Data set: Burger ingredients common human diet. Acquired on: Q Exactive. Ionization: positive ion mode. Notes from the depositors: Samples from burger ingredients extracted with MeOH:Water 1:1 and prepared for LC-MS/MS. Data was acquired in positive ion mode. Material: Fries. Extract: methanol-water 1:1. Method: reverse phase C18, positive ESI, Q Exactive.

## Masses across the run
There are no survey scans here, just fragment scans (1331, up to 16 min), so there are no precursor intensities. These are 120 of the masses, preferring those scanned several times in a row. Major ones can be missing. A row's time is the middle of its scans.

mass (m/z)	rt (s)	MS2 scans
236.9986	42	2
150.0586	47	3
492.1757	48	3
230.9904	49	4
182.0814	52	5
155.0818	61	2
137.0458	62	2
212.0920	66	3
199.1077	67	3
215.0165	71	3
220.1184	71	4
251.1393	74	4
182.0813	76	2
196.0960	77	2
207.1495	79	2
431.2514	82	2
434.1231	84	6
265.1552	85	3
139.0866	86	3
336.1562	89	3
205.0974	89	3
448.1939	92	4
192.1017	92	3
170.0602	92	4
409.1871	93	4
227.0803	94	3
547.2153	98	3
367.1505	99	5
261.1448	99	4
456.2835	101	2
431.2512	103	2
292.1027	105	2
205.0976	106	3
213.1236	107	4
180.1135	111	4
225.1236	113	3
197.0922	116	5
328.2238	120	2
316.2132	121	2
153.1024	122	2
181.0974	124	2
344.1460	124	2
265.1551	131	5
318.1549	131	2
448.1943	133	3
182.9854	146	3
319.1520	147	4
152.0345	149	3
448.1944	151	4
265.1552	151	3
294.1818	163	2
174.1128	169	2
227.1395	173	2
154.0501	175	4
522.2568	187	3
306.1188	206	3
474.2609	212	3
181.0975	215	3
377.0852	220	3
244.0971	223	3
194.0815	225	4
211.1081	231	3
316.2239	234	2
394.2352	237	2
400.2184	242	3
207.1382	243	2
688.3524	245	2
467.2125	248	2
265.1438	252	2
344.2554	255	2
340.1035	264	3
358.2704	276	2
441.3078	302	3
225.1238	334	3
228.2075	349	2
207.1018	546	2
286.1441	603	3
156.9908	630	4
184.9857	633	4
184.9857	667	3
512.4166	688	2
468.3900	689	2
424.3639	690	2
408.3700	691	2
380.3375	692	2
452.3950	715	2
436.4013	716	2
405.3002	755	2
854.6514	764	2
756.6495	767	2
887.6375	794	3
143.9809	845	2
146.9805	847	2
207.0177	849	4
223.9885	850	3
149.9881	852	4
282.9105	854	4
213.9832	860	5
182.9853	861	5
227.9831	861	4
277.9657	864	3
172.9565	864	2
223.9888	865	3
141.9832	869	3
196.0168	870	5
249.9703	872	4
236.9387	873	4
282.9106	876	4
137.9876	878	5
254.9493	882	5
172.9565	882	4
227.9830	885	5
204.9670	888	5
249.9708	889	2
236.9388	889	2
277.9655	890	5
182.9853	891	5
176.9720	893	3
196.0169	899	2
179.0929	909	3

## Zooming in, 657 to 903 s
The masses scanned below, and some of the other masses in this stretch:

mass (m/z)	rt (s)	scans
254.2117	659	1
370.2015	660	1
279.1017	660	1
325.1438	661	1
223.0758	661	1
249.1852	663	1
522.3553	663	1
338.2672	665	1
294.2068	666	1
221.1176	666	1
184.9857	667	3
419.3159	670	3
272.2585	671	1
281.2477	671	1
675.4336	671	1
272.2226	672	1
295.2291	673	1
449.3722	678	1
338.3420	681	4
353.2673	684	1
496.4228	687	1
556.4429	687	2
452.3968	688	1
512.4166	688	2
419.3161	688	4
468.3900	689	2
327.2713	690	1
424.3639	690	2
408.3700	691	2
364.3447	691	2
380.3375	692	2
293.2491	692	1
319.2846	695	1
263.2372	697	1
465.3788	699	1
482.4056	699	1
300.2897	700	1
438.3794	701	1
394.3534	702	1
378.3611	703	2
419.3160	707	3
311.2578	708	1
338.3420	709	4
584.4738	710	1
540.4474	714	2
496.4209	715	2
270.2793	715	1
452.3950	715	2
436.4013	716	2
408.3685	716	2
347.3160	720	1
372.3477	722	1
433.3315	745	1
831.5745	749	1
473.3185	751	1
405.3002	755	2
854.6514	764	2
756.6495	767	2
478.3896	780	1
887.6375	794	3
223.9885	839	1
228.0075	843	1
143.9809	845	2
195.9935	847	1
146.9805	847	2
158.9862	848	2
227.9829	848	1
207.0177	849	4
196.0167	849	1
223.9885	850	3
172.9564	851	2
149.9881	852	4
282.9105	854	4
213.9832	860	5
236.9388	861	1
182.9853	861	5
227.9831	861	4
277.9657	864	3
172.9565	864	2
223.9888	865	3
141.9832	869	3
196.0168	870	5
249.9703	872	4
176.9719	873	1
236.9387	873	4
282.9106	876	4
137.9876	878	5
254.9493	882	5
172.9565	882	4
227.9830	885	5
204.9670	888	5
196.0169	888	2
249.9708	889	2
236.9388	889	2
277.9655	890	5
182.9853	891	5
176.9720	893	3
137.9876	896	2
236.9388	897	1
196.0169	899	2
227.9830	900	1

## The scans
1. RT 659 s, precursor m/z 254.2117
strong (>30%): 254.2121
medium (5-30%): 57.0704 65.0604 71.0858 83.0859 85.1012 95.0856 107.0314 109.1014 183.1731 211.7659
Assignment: The ion is C15H28NO2+. Estimated probability 1.00.
Peak formulas, by exact mass:
- 254.2121 = C15H28NO2+ (precursor)
- 109.1014 = C8H13+
- 95.0856 = C7H11+
- 85.1012 = C6H13+
- 83.0859 = C6H11+
- 71.0858 = C5H11+
- 57.0704 = C4H9+

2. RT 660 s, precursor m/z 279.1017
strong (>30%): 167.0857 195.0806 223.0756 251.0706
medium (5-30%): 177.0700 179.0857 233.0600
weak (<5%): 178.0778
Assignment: The ion is C18H15O3+. Estimated probability 1.00.
Peak formulas, by exact mass:
- 251.0706 = C16H11O3+ loss of C2H4
- 233.0600 = C16H9O2+ loss of C2H6O
- 223.0756 = C15H11O2+ loss of C3H4O
- 195.0806 = C14H11O+ loss of C4H4O2
- 179.0857 = C14H11+
- 177.0700 = C14H9+
- 167.0857 = C13H11+

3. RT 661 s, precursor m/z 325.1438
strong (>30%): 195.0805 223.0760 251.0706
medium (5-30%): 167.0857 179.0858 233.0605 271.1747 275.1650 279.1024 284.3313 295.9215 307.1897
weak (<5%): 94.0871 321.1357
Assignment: The ion is C20H21O4+. Estimated probability 1.00.
Peak formulas, by exact mass:
- 279.1024 = C18H15O3+ loss of C2H6O
- 251.0706 = C16H11O3+ loss of C4H10O
- 223.0760 = C15H11O2+
- 195.0805 = C14H11O+
- 179.0858 = C14H11+
- 167.0857 = C13H11+

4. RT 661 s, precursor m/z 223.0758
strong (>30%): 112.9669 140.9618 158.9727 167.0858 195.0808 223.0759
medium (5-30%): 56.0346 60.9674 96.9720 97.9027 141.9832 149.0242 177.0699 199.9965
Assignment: The ion is C15H11O2+. Estimated probability 1.00.
Peak formulas, by exact mass:
- 223.0759 = C15H11O2+ (precursor)
- 195.0808 = C14H11O+ loss of CO
- 177.0699 = C14H9+ loss of CH2O2
- 167.0858 = C13H11+ loss of C2O2

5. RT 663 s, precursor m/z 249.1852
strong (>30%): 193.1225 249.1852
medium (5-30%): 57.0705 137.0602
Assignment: [M+H]+ of C16H24O2, probably 3',5'-Bis(tert-butyl)-4'-hydroxyacetophenone, CC(=O)c1cc(C(C)(C)C)c(O)c(C(C)(C)C)c1. Estimated probability 0.76.
Ranked candidates for C16H24O2 [M+H]+:
- 76% 3',5'-Bis(tert-butyl)-4'-hydroxyacetophenone, CC(=O)c1cc(C(C)(C)C)c(O)c(C(C)(C)C)c1
- 3% 1-(3,5-ditert-butyl-2-hydroxyphenyl)ethanone, CC(=O)c1cc(C(C)(C)C)cc(C(C)(C)C)c1O
- 3% 7-tert-butyl-2,2,8-trimethyl-3,4-dihydrochromen-6-ol, Cc1c2c(cc(O)c1C(C)(C)C)CCC(C)(C)O2
- 18% something else
Peak formulas, by exact mass:
- 249.1852 = C16H25O2+ (precursor)
- 193.1225 = C12H17O2+ from *c1cc(C(C)=O)cc(C(C)(C)C)c1O
- 137.0602 = C8H9O2+
- 57.0705 = C4H9+ from *C(C)(C)C

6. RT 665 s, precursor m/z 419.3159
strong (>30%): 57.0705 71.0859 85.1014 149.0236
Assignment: Formula only (level 4): C26H42O4, [M+H]+.
Peak formulas, by exact mass:
- 149.0236 = C8H5O3+
- 85.1014 = C6H13+
- 71.0859 = C5H11+
- 57.0705 = C4H9+

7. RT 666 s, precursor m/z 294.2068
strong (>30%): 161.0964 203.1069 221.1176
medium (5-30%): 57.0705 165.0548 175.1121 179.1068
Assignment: The ion is C17H28NO3+. Estimated probability 1.00.
Peak formulas, by exact mass:
- 221.1176 = C13H17O3+ loss of C4H11N
- 179.1068 = C11H15O2+
- 175.1121 = C12H15O+
- 165.0548 = C9H9O3+
- 161.0964 = C11H13O+
- 57.0705 = C4H9+

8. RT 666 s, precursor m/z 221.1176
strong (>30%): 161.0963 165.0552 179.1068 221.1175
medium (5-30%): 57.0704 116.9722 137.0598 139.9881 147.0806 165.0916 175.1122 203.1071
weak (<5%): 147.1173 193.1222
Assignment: The ion is C13H17O3+. Estimated probability 1.00.
Peak formulas, by exact mass:
- 221.1175 = C13H17O3+ (precursor)
- 203.1071 = C13H15O2+ loss of H2O
- 193.1222 = C12H17O2+ loss of CO
- 179.1068 = C11H15O2+ loss of C2H2O
- 175.1122 = C12H15O+ loss of CH2O2
- 165.0916 = C10H13O2+ loss of C3H4O
- 165.0552 = C9H9O3+ loss of C4H8
- 161.0963 = C11H13O+ loss of C2H4O2
- 147.1173 = C11H15+ loss of C2H2O3
- 147.0806 = C10H11O+ loss of C3H6O2
- 137.0598 = C8H9O2+ loss of C5H8O
- 57.0704 = C4H9+

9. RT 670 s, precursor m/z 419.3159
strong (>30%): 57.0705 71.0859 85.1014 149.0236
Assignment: Formula only (level 4): ion C26H43O4+; adduct uncertain.
Peak formulas, by exact mass:
- 149.0236 = C8H5O3+
- 85.1014 = C6H13+
- 71.0859 = C5H11+
- 57.0705 = C4H9+

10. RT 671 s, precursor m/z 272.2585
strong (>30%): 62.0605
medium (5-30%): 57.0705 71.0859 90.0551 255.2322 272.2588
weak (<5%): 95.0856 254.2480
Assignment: Level 3: NAE 14:0 | C16H33NO2 | [M+H]+.
Peak formulas, by exact mass:
- 272.2588 = C16H34NO2+ (precursor)
- 255.2322 = C16H31O2+ loss of NH3
- 254.2480 = C16H32NO+ loss of H2O
- 95.0856 = C7H11+
- 90.0551 = C3H8NO2+
- 71.0859 = C5H11+
- 62.0605 = C2H8NO+
- 57.0705 = C4H9+

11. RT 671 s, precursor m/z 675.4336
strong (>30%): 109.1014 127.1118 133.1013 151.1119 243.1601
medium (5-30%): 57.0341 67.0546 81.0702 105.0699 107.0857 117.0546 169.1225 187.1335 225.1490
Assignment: By mass alone: 169.1225 C10H17O2+, 151.1119 C10H15O+, 133.1013 C10H13+, 127.1118 C8H15O+, 117.0546 C5H9O3+, 109.1014 C8H13+, 107.0857 C8H11+, 105.0699 C8H9+, 81.0702 C6H9+, 67.0546 C5H7+, 57.0341 C3H5O+. Candidate ion formulas, none certain: C35H63O12+ 0.29. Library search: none.

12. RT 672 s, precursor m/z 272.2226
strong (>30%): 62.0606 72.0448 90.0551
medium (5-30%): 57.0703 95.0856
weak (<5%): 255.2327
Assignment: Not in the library, but it fragments like GABA-C12:0 (CCCCCCCCCCCC(=O)NCCCC(=O)O) offset by -14.0157 = -CH2. Formula C15H29NO3, [M+H]+. Probably one CH2 fewer (demethylated form or lower homolog); the site is not known. The formula is firmer than the structure.
Peak formulas, by exact mass:
- 95.0856 = C7H11+
- 90.0551 = C3H8NO2+
- 72.0448 = C3H6NO+
- 57.0703 = C4H9+

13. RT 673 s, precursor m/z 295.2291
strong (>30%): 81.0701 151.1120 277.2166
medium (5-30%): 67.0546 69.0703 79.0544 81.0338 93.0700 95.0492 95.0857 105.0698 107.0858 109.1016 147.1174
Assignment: By mass alone: 147.1174 C11H15+, 109.1016 C8H13+, 95.0857 C7H11+, 95.0492 C6H7O+, 93.0700 C7H9+, 81.0701 C6H9+, 81.0338 C5H5O+, 79.0544 C6H7+, 69.0703 C5H9+, 67.0546 C5H7+. No confident formula. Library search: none.

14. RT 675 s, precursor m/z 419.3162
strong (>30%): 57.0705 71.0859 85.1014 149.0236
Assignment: Formula C26H42O4 ([M+H]+), rings plus double bonds: 6. No structure assigned.
Peak formulas, by exact mass:
- 149.0236 = C8H5O3+
- 85.1014 = C6H13+
- 71.0859 = C5H11+
- 57.0705 = C4H9+

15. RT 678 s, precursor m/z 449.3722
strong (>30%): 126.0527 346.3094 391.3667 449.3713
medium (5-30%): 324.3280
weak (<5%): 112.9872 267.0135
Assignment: Tentatively carboxymethyl-dimethyl-[3-(octadecanoylamino)propyl]azanium, CCCCCCCCCCCCCCCCCC(=O)NCCC[N+](C)(C)CC(=O)[O-] or a related isomer (C25H50N2O3, [M+Na]+). Estimated probability 0.58.
Peak formulas, by exact mass:
- 449.3713 = C25H50N2NaO3+ (precursor)
- 391.3667 = C23H48N2NaO+ loss of C2H2O2
- 324.3280 = C21H42NO+
- 126.0527 = C4H9NNaO2+

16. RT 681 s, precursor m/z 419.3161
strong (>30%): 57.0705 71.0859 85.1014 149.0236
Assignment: Best formula C26H42O4 as [M+H]+; not identified further.
Peak formulas, by exact mass:
- 149.0236 = C8H5O3+
- 85.1014 = C6H13+
- 71.0859 = C5H11+
- 57.0705 = C4H9+

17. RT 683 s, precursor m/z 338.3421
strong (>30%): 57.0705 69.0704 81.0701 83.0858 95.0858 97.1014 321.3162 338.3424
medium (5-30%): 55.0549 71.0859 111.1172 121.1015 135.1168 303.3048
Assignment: Lipid FA 22:1 amide (C22H43NO, [M+H]+), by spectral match. Belongs to fatty acid amide.
Peak formulas, by exact mass:
- 338.3424 = C22H44NO+ (precursor)
- 321.3162 = C22H41O+ loss of NH3
- 303.3048 = C22H39+ loss of H2O + NH3
- 135.1168 = C10H15+
- 121.1015 = C9H13+
- 111.1172 = C8H15+
- 97.1014 = C7H13+
- 95.0858 = C7H11+
- 83.0858 = C6H11+
- 81.0701 = C6H9+
- 71.0859 = C5H11+
- 69.0704 = C5H9+
- 57.0705 = C4H9+
- 55.0549 = C4H7+

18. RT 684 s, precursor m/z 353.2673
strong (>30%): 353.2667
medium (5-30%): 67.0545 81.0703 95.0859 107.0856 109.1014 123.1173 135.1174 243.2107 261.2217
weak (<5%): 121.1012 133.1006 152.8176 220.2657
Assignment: [M+H]+ of C21H36O4. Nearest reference: MG 18:3; the fit is partial.
Peak formulas, by exact mass:
- 353.2667 = C21H37O4+ (precursor)
- 261.2217 = C18H29O+ loss of C3H8O3
- 243.2107 = C18H27+
- 135.1174 = C10H15+
- 133.1006 = C10H13+
- 123.1173 = C9H15+
- 121.1012 = C9H13+
- 109.1014 = C8H13+
- 107.0856 = C8H11+
- 95.0859 = C7H11+
- 81.0703 = C6H9+
- 67.0545 = C5H7+

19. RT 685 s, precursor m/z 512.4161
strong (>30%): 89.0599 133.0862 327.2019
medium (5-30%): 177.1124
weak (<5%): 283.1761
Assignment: Likely formula C26H54O8 ([M+NH4]+, ion C26H58NO8+). Estimated probability 0.96.
Peak formulas, by exact mass:
- 327.2019 = C14H31O8+
- 283.1761 = C12H27O7+
- 177.1124 = C8H17O4+
- 133.0862 = C6H13O3+
- 89.0599 = C4H9O2+

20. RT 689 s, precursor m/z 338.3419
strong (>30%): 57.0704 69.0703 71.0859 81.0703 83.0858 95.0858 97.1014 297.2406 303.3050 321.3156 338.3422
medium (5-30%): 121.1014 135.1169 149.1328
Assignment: Lipid FA 22:1 amide (C22H43NO, [M+H]+), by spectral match. (fatty acid amide).
Peak formulas, by exact mass:
- 338.3422 = C22H44NO+ (precursor)
- 321.3156 = C22H41O+ loss of NH3
- 303.3050 = C22H39+ loss of H2O + NH3
- 149.1328 = C11H17+
- 135.1169 = C10H15+
- 121.1014 = C9H13+
- 97.1014 = C7H13+
- 95.0858 = C7H11+
- 83.0858 = C6H11+
- 81.0703 = C6H9+
- 71.0859 = C5H11+
- 69.0703 = C5H9+
- 57.0704 = C4H9+

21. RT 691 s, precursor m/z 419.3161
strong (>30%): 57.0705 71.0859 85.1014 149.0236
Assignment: Ion C26H43O4+; neutral C26H42O4, RDBE 6; structure open.
Peak formulas, by exact mass:
- 149.0236 = C8H5O3+
- 85.1014 = C6H13+
- 71.0859 = C5H11+
- 57.0705 = C4H9+

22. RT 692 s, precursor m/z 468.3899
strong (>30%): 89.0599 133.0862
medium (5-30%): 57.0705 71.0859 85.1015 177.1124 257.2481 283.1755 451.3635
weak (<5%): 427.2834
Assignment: Likely formula C24H50O7 ([M+NH4]+, ion C24H54NO7+). Estimated probability 0.99. Class: Organooxygen compounds.
Ranked candidates for C24H50O7 [M+NH4]+:
- 54% Hexaethylene glycol monododecyl ether, CCCCCCCCCCCCOCCOCCOCCOCCOCCOCCO
- 46% something else
Peak formulas, by exact mass:
- 451.3635 = C24H51O7+ loss of NH3
- 283.1755 = C12H27O7+
- 257.2481 = C16H33O2+
- 85.1015 = C6H13+
- 71.0859 = C5H11+
- 57.0705 = C4H9+

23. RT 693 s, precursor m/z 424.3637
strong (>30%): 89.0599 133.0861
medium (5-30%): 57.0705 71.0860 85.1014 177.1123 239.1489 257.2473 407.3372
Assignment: Likely Laureth-5, CCCCCCCCCCCCOCCOCCOCCOCCOCCO or a close isomer (C22H46O6, [M+NH4]+). Estimated probability 0.80. Class: Organooxygen compounds.
Peak formulas, by exact mass:
- 407.3372 = C22H47O6+ loss of NH3
- 239.1489 = C10H23O6+
- 85.1014 = C6H13+
- 71.0860 = C5H11+
- 57.0705 = C4H9+

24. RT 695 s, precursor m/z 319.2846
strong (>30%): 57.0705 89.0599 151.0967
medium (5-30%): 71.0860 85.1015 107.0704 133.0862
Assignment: The ion is C18H39O4+. Estimated probability 1.00. Class: Organooxygen compounds.
Peak formulas, by exact mass:
- 151.0967 = C6H15O4+
- 107.0704 = C4H11O3+
- 85.1015 = C6H13+
- 71.0860 = C5H11+
- 57.0705 = C4H9+

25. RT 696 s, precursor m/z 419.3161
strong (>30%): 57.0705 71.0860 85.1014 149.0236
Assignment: Level 4: C26H42O4 | [M+H]+.
Peak formulas, by exact mass:
- 149.0236 = C8H5O3+
- 85.1014 = C6H13+
- 71.0860 = C5H11+
- 57.0705 = C4H9+

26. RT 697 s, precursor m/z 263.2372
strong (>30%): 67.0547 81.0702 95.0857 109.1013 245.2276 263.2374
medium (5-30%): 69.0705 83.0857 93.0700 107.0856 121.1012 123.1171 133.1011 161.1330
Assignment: The ion is C18H31O+. Estimated probability 1.00.
Peak formulas, by exact mass:
- 263.2374 = C18H31O+ (precursor)
- 245.2276 = C18H29+ loss of H2O
- 161.1330 = C12H17+
- 133.1011 = C10H13+
- 123.1171 = C9H15+
- 121.1012 = C9H13+
- 109.1013 = C8H13+
- 107.0856 = C8H11+
- 95.0857 = C7H11+
- 93.0700 = C7H9+
- 83.0857 = C6H11+
- 81.0702 = C6H9+
- 69.0705 = C5H9+
- 67.0547 = C5H7+

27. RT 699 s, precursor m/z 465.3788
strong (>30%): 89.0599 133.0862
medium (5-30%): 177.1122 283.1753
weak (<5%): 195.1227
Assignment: Likely formula C25H52O7 ([M+H]+, ion C25H53O7+). Estimated probability 0.99. Class: Organooxygen compounds.
Ranked candidates for C25H52O7 [M+H]+:
- 18% CCCCCCCCCCCCCOCCOCCOCCOCCOCCOCCO
- 9% CCCCCCCCCCCC(C)OCCOCCOCCOCCOCCOCCO (in silico)
- 73% something else
Peak formulas, by exact mass:
- 283.1753 = C12H27O7+
- 195.1227 = C8H19O5+

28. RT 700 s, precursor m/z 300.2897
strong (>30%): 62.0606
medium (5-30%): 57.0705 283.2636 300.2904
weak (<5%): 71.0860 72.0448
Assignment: Level 2: Palmitoylethanolamide | C18H37NO2 | [M+H]+ | CCCCCCCCCCCCCCCC(=O)NCCO Lipid shorthand: NAE 16:0. Branching and double-bond position are not determined by this spectrum.
Peak formulas, by exact mass:
- 300.2904 = C18H38NO2+ (precursor)
- 283.2636 = C18H35O2+ loss of NH3
- 71.0860 = C5H11+
- 62.0606 = C2H8NO+
- 57.0705 = C4H9+

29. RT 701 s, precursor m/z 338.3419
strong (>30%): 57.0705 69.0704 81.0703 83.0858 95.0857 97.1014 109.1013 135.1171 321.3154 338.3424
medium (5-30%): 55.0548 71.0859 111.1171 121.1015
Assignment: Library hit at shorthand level: FA 22:1 amide | C22H43NO | [M+H]+.
Peak formulas, by exact mass:
- 338.3424 = C22H44NO+ (precursor)
- 321.3154 = C22H41O+ loss of NH3
- 135.1171 = C10H15+
- 121.1015 = C9H13+
- 111.1171 = C8H15+
- 109.1013 = C8H13+
- 97.1014 = C7H13+
- 95.0857 = C7H11+
- 83.0858 = C6H11+
- 81.0703 = C6H9+
- 71.0859 = C5H11+
- 69.0704 = C5H9+
- 57.0705 = C4H9+
- 55.0548 = C4H7+

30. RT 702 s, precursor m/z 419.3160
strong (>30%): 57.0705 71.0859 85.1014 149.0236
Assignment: C26H43O4+ fits the precursor's mass; [M+H]+ of C26H42O4. Structure not assigned.
Peak formulas, by exact mass:
- 149.0236 = C8H5O3+
- 85.1014 = C6H13+
- 71.0859 = C5H11+
- 57.0705 = C4H9+

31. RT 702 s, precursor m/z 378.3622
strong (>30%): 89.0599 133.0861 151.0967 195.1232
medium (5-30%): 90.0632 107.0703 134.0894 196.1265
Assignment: By mass alone: 151.0967 C6H15O4+, 133.0861 C6H13O3+, 107.0703 C4H11O3+, 89.0599 C4H9O2+. Often a marker: 133.0861 (polyethylene glycol unit), 89.0599 (polyethylene glycol unit); isomers are possible. No confident formula. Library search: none.

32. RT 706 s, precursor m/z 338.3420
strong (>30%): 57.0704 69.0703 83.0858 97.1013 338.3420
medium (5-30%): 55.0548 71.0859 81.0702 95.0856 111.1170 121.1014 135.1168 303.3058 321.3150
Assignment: Lipid FA 22:1 amide (C22H43NO, [M+H]+), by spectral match. The chain is known only by its carbons and double bonds.
Peak formulas, by exact mass:
- 338.3420 = C22H44NO+ (precursor)
- 321.3150 = C22H41O+ loss of NH3
- 303.3058 = C22H39+ loss of H2O + NH3
- 135.1168 = C10H15+
- 121.1014 = C9H13+
- 111.1170 = C8H15+
- 97.1013 = C7H13+
- 95.0856 = C7H11+
- 83.0858 = C6H11+
- 81.0702 = C6H9+
- 71.0859 = C5H11+
- 69.0703 = C5H9+
- 57.0704 = C4H9+
- 55.0548 = C4H7+

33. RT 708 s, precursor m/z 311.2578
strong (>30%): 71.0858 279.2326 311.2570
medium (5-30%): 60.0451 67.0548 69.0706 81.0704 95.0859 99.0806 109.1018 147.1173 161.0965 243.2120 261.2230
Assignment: The ion is C19H35O3+. Estimated probability 1.00.
Peak formulas, by exact mass:
- 311.2570 = C19H35O3+ (precursor)
- 279.2326 = C18H31O2+ loss of CH4O
- 243.2120 = C18H27+
- 161.0965 = C11H13O+
- 147.1173 = C11H15+
- 109.1018 = C8H13+
- 99.0806 = C6H11O+
- 95.0859 = C7H11+
- 81.0704 = C6H9+
- 71.0858 = C5H11+
- 69.0706 = C5H9+
- 67.0548 = C5H7+

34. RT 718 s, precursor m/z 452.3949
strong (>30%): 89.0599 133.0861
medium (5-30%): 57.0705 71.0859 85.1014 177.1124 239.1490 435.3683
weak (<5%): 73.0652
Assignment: Likely formula C24H50O6 ([M+NH4]+, ion C24H54NO6+). Estimated probability 0.98. Class: Organooxygen compounds.
Ranked candidates for C24H50O6 [M+NH4]+:
- 50% CCCCCCCCCCCCCCOCCOCCOCCOCCOCCO
- 50% something else
Peak formulas, by exact mass:
- 435.3683 = C24H51O6+ loss of NH3
- 239.1490 = C10H23O6+
- 85.1014 = C6H13+
- 73.0652 = C4H9O+
- 71.0859 = C5H11+
- 57.0705 = C4H9+

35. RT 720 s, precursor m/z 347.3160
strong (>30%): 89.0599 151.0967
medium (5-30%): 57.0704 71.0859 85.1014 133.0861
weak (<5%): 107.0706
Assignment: Likely 2-[2-(2-tetradecoxyethoxy)ethoxy]ethanol, CCCCCCCCCCCCCCOCCOCCOCCO or a close isomer (C20H42O4, [M+H]+). Estimated probability 0.71. Class: Organooxygen compounds.
Peak formulas, by exact mass:
- 151.0967 = C6H15O4+
- 107.0706 = C4H11O3+
- 85.1014 = C6H13+
- 71.0859 = C5H11+
- 57.0704 = C4H9+

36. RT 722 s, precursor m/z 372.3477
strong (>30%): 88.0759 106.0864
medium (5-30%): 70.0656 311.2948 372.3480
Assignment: Likely N,N-bis(2-hydroxyethyl)octadecanamide, CCCCCCCCCCCCCCCCCC(=O)N(CCO)CCO or a close isomer (C22H45NO3, [M+H]+). Estimated probability 0.77.
Peak formulas, by exact mass:
- 372.3480 = C22H46NO3+ (precursor)
- 311.2948 = C20H39O2+ loss of C2H7NO
- 106.0864 = C4H12NO2+
- 88.0759 = C4H10NO+
- 70.0656 = C4H8N+

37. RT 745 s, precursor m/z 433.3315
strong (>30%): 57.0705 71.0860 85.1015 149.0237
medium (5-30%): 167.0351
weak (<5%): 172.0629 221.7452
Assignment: The ion is C27H45O4+. Estimated probability 1.00. Class: Benzene and substituted derivatives.
Peak formulas, by exact mass:
- 167.0351 = C8H7O4+
- 149.0237 = C8H5O3+
- 85.1015 = C6H13+
- 71.0860 = C5H11+
- 57.0705 = C4H9+

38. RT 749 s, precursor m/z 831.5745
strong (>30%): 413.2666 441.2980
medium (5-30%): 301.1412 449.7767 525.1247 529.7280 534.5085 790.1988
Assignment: Tentatively 2-O-(7-methyloctyl) 1-O-octyl benzene-1,2-dicarboxylate, CCCCCCCCOC(=O)c1ccccc1C(=O)OCCCCCCC(C)C or a related isomer (C25H40O4, [2M+Na]+). Estimated probability 0.52. Class: Benzene and substituted derivatives. This ion alone may not settle the call.
Peak formulas, by exact mass:
- 441.2980 = C26H42NaO4+
- 413.2666 = C24H38NaO4+
- 301.1412 = C16H22NaO4+

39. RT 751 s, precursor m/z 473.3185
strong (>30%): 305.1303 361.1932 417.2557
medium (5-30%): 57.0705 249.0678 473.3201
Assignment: Likely formula C29H45O3P ([M+H]+, ion C29H46O3P+). Estimated probability 0.91. Class: Benzene and substituted derivatives.
Ranked candidates for C29H45O3P [M+H]+:
- 25% CC(C)(C)c1ccc(OP(C)(=O)Oc2ccc(C(C)(C)C)cc2C(C)(C)C)c(C(C)(C)C)c1
- 14% bis(2,4-ditert-butylphenyl) methyl phosphite, COP(Oc1ccc(C(C)(C)C)cc1C(C)(C)C)Oc1ccc(C(C)(C)C)cc1C(C)(C)C
- 11% Cc1cc(C(C)(C)C)c(OP(O)Oc2ccc(C(C)(C)C)cc2C(C)(C)C)c(C(C)(C)C)c1
- 50% something else
Peak formulas, by exact mass:
- 473.3201 = C29H46O3P+ (precursor)
- 417.2557 = C25H38O3P+ loss of C4H8
- 361.1932 = C21H30O3P+
- 305.1303 = C17H22O3P+
- 249.0678 = C13H14O3P+
- 57.0705 = C4H9+

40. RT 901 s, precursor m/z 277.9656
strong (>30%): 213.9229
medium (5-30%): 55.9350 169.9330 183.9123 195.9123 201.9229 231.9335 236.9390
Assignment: Likely inorganic or metal-containing ion. Estimated probability 0.80.

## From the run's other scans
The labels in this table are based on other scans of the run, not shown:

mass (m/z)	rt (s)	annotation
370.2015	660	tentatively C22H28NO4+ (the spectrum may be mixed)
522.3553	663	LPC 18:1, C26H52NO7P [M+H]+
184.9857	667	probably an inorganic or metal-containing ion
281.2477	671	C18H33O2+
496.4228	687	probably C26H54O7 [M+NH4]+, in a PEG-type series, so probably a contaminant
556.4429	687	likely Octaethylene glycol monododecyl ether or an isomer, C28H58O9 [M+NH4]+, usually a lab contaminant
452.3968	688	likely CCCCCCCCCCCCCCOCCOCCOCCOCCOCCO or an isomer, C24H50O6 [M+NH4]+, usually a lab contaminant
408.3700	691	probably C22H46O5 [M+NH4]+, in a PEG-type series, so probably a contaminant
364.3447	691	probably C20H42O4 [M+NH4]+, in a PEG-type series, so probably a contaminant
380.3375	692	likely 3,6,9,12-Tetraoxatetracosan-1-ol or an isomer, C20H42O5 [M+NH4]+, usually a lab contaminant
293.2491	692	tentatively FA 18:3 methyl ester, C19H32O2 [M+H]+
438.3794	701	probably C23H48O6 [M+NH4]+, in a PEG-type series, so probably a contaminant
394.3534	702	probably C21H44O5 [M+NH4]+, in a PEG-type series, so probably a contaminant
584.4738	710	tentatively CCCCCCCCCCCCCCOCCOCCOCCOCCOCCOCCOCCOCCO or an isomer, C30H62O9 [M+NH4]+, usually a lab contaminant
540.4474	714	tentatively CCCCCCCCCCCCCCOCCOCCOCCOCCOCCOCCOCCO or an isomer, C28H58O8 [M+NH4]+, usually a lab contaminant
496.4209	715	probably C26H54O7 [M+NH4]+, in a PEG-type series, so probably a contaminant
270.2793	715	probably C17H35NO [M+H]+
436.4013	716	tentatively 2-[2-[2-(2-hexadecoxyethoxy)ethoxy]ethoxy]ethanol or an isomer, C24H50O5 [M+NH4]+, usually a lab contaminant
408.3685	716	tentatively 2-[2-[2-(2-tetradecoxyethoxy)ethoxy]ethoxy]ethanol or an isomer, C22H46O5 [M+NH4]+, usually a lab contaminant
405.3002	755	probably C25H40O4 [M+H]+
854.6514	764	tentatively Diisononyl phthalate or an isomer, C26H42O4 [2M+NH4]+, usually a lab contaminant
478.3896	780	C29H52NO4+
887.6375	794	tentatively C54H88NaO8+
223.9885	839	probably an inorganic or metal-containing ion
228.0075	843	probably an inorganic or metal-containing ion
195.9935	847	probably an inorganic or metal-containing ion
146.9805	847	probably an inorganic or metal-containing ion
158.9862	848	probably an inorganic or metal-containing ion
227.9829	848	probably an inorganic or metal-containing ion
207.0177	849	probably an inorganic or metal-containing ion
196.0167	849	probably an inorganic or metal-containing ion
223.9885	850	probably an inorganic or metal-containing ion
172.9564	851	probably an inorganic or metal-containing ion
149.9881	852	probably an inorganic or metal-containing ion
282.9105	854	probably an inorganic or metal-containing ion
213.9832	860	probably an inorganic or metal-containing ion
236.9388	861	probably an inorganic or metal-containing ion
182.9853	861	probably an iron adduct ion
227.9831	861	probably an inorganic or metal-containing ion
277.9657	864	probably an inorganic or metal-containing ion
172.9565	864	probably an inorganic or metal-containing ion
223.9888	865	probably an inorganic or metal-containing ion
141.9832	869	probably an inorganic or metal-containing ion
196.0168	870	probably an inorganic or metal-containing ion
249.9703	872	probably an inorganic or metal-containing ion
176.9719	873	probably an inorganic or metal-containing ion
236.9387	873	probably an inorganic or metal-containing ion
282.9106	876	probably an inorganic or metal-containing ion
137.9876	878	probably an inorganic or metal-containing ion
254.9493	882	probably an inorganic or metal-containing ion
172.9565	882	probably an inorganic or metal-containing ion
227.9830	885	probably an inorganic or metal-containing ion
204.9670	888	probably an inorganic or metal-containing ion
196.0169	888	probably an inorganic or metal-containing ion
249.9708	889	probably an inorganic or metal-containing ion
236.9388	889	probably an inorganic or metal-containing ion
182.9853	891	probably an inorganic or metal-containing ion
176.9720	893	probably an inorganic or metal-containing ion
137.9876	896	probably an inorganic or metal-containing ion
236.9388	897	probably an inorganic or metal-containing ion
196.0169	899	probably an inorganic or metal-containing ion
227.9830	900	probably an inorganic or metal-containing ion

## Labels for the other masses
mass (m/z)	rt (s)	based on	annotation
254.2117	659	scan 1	C15H28NO2+
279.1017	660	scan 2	C18H15O3+
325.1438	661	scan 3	C20H21O4+
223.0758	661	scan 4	C15H11O2+
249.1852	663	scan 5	likely 3',5'-Bis(tert-butyl)-4'-hydroxyacetophenone, C16H24O2 [M+H]+, usually a lab contaminant
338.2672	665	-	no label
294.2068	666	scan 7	C17H28NO3+
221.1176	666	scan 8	C13H17O3+
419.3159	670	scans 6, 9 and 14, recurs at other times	probably C26H42O4 [M+H]+ (perhaps background, or a peak's tail)
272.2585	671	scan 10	NAE 14:0, C16H33NO2 [M+H]+
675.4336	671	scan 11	no label
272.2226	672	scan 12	probably C15H29NO3 [M+H]+
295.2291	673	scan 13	no label
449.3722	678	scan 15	tentatively carboxymethyl-dimethyl-[3-(octadecanoylamino)propyl]azanium or an isomer, C25H50N2O3 [M+Na]+, usually a lab contaminant
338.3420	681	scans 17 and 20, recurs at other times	putatively FA 22:1 amide, C22H43NO [M+H]+, usually a lab contaminant (perhaps background, or a peak's tail)
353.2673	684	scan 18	tentatively MG 18:3 or an isomer, C21H36O4 [M+H]+
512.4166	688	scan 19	probably C26H54O8 [M+NH4]+, in a PEG-type series, so probably a contaminant
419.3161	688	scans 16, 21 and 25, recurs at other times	probably C26H42O4 [M+H]+ (perhaps background, or a peak's tail)
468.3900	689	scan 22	probably C24H50O7 [M+NH4]+, in a PEG-type series, so probably a contaminant
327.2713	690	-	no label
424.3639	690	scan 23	likely Laureth-5 or an isomer, C22H46O6 [M+NH4]+, usually a lab contaminant
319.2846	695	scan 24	C18H39O4+
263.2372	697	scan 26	C18H31O+
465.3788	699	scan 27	probably C25H52O7 [M+H]+
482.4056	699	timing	probably [M+NH4]+ of the molecule that gives 465.3788 (C25H52O7)
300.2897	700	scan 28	putatively Palmitoylethanolamide or an isomer, C18H37NO2 [M+H]+
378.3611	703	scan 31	no label
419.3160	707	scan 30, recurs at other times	probably C26H42O4 [M+H]+ (perhaps background, or a peak's tail)
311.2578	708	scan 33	C19H35O3+
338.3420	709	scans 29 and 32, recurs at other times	putatively FA 22:1 amide, C22H43NO [M+H]+, usually a lab contaminant (perhaps background, or a peak's tail)
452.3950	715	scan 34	probably C24H50O6 [M+NH4]+, in a PEG-type series, so probably a contaminant
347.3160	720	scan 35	likely 2-[2-(2-tetradecoxyethoxy)ethoxy]ethanol or an isomer, C20H42O4 [M+H]+, usually a lab contaminant
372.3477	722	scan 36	likely N,N-bis(2-hydroxyethyl)octadecanamide or an isomer, C22H45NO3 [M+H]+, usually a lab contaminant
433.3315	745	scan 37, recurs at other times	C27H45O4+ (perhaps background, or a peak's tail)
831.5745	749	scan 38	tentatively 2-O-(7-methyloctyl) 1-O-octyl benzene-1,2-dicarboxylate or an isomer, C25H40O4 [2M+Na]+, usually a lab contaminant
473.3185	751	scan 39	probably C29H45O3P [M+H]+
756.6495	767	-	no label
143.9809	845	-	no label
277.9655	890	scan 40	probably an inorganic or metal-containing ion

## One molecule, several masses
- At 699 s, 2 masses probably come from one molecule, C25H52O7: 465.3788 [M+H]+ and 482.4056 [M+NH4]+.